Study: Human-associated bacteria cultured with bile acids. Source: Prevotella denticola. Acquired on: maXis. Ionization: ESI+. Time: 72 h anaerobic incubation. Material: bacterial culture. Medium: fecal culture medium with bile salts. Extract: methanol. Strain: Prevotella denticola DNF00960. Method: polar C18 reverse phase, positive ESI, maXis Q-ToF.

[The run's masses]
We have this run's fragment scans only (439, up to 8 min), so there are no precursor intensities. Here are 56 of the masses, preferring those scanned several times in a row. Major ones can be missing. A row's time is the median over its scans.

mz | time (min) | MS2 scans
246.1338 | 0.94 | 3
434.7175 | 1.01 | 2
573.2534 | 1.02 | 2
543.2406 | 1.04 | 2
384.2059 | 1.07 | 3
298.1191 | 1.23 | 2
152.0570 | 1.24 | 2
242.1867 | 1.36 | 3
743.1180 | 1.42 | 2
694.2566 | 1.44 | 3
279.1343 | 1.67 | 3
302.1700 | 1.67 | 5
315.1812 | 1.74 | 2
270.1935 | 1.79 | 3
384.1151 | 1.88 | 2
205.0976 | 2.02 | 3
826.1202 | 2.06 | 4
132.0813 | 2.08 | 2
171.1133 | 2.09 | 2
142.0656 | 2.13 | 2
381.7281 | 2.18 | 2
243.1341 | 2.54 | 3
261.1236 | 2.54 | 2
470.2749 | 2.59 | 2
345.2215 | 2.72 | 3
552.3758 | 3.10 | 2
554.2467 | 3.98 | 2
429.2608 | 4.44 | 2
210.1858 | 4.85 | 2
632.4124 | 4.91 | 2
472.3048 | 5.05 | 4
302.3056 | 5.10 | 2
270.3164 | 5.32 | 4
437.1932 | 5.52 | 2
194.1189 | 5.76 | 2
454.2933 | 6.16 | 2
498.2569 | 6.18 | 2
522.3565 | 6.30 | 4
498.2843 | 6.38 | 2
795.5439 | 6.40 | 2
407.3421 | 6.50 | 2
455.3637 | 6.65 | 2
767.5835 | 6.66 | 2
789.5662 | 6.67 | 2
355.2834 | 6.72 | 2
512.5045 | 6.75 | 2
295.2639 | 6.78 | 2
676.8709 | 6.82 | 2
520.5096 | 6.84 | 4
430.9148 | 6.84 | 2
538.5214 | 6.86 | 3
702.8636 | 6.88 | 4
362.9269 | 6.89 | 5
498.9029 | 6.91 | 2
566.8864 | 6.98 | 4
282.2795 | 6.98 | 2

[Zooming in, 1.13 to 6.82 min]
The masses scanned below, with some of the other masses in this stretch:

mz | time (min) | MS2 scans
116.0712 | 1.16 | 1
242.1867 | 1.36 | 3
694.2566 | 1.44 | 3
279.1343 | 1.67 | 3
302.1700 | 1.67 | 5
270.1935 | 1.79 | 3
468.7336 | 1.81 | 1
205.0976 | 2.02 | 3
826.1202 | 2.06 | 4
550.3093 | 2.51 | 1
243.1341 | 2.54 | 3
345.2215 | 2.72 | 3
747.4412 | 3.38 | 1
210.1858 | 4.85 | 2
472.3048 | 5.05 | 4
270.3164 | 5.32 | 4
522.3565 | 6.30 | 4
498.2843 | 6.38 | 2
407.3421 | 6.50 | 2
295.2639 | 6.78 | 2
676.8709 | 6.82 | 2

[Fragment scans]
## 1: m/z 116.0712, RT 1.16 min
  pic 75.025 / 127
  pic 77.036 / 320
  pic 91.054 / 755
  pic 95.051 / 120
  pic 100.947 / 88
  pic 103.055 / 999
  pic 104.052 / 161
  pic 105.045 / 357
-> Best ion formula, uncertain: C5H10NO2+. May be an in-source fragment. Some main peaks are unassigned, so the spectrum may be mixed.

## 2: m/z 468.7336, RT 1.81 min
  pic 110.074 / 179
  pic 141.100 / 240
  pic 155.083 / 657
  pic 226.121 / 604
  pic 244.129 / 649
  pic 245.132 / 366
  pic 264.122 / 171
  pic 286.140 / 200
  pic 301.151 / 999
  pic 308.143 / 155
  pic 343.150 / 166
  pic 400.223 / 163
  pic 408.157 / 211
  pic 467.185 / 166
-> No confident formula. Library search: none.

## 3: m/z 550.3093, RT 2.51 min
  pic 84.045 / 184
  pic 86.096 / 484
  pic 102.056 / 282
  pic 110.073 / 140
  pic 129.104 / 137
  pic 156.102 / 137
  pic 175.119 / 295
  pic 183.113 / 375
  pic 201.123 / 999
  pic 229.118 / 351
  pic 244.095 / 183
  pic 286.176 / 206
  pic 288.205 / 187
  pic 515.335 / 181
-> Fragments with one fitting formula: 86.096 C5H12N+. Possible markers: 86.096 (leucine or isoleucine immonium). No confident formula. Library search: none.

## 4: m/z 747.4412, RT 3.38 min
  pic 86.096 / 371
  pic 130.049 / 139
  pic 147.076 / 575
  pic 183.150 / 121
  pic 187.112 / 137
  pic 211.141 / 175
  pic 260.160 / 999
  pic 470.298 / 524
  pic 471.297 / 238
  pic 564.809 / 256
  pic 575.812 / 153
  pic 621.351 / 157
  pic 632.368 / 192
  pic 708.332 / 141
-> Fragments with one fitting formula: 147.076 C5H11N2O3+. No confident formula. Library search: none.

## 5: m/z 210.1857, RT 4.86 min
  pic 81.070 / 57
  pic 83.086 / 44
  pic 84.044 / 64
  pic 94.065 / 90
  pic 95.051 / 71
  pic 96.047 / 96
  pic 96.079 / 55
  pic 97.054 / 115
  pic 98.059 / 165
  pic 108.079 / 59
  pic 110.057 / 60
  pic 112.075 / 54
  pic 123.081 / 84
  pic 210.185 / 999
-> Best ion formula, uncertain: C13H24NO+.

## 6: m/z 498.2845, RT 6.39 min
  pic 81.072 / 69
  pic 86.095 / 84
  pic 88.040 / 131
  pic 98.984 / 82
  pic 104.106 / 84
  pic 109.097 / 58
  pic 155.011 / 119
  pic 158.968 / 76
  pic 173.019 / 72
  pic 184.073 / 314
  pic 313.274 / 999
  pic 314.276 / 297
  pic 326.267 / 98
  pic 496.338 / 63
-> Fragments with one fitting formula: 88.040 C3H6NO2+. No confident formula. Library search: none.

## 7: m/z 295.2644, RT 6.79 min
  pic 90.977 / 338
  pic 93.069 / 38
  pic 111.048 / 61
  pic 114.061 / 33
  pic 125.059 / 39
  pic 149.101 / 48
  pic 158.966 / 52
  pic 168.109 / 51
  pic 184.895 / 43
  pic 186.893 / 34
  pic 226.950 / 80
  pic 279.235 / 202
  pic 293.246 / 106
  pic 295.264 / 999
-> Fragments with one fitting formula: 93.069 C7H9+. No confident formula. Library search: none.

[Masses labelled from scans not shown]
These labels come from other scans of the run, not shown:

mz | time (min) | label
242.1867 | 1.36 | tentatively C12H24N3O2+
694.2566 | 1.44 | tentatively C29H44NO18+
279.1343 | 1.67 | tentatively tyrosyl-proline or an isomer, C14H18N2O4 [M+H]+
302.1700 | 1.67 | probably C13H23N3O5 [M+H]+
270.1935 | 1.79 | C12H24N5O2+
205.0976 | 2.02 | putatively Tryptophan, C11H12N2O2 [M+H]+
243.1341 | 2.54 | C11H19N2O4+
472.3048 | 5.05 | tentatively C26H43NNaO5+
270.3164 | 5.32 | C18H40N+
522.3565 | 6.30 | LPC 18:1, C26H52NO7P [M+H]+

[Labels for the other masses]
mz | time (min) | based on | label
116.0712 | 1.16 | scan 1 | tentatively C5H10NO2+ (the spectrum may be mixed)
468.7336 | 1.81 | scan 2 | not assigned
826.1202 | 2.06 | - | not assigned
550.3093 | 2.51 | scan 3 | not assigned
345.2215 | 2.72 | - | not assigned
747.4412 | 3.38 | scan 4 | not assigned
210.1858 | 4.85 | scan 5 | tentatively C13H24NO+
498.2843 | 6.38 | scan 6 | not assigned
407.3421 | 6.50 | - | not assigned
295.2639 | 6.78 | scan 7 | not assigned
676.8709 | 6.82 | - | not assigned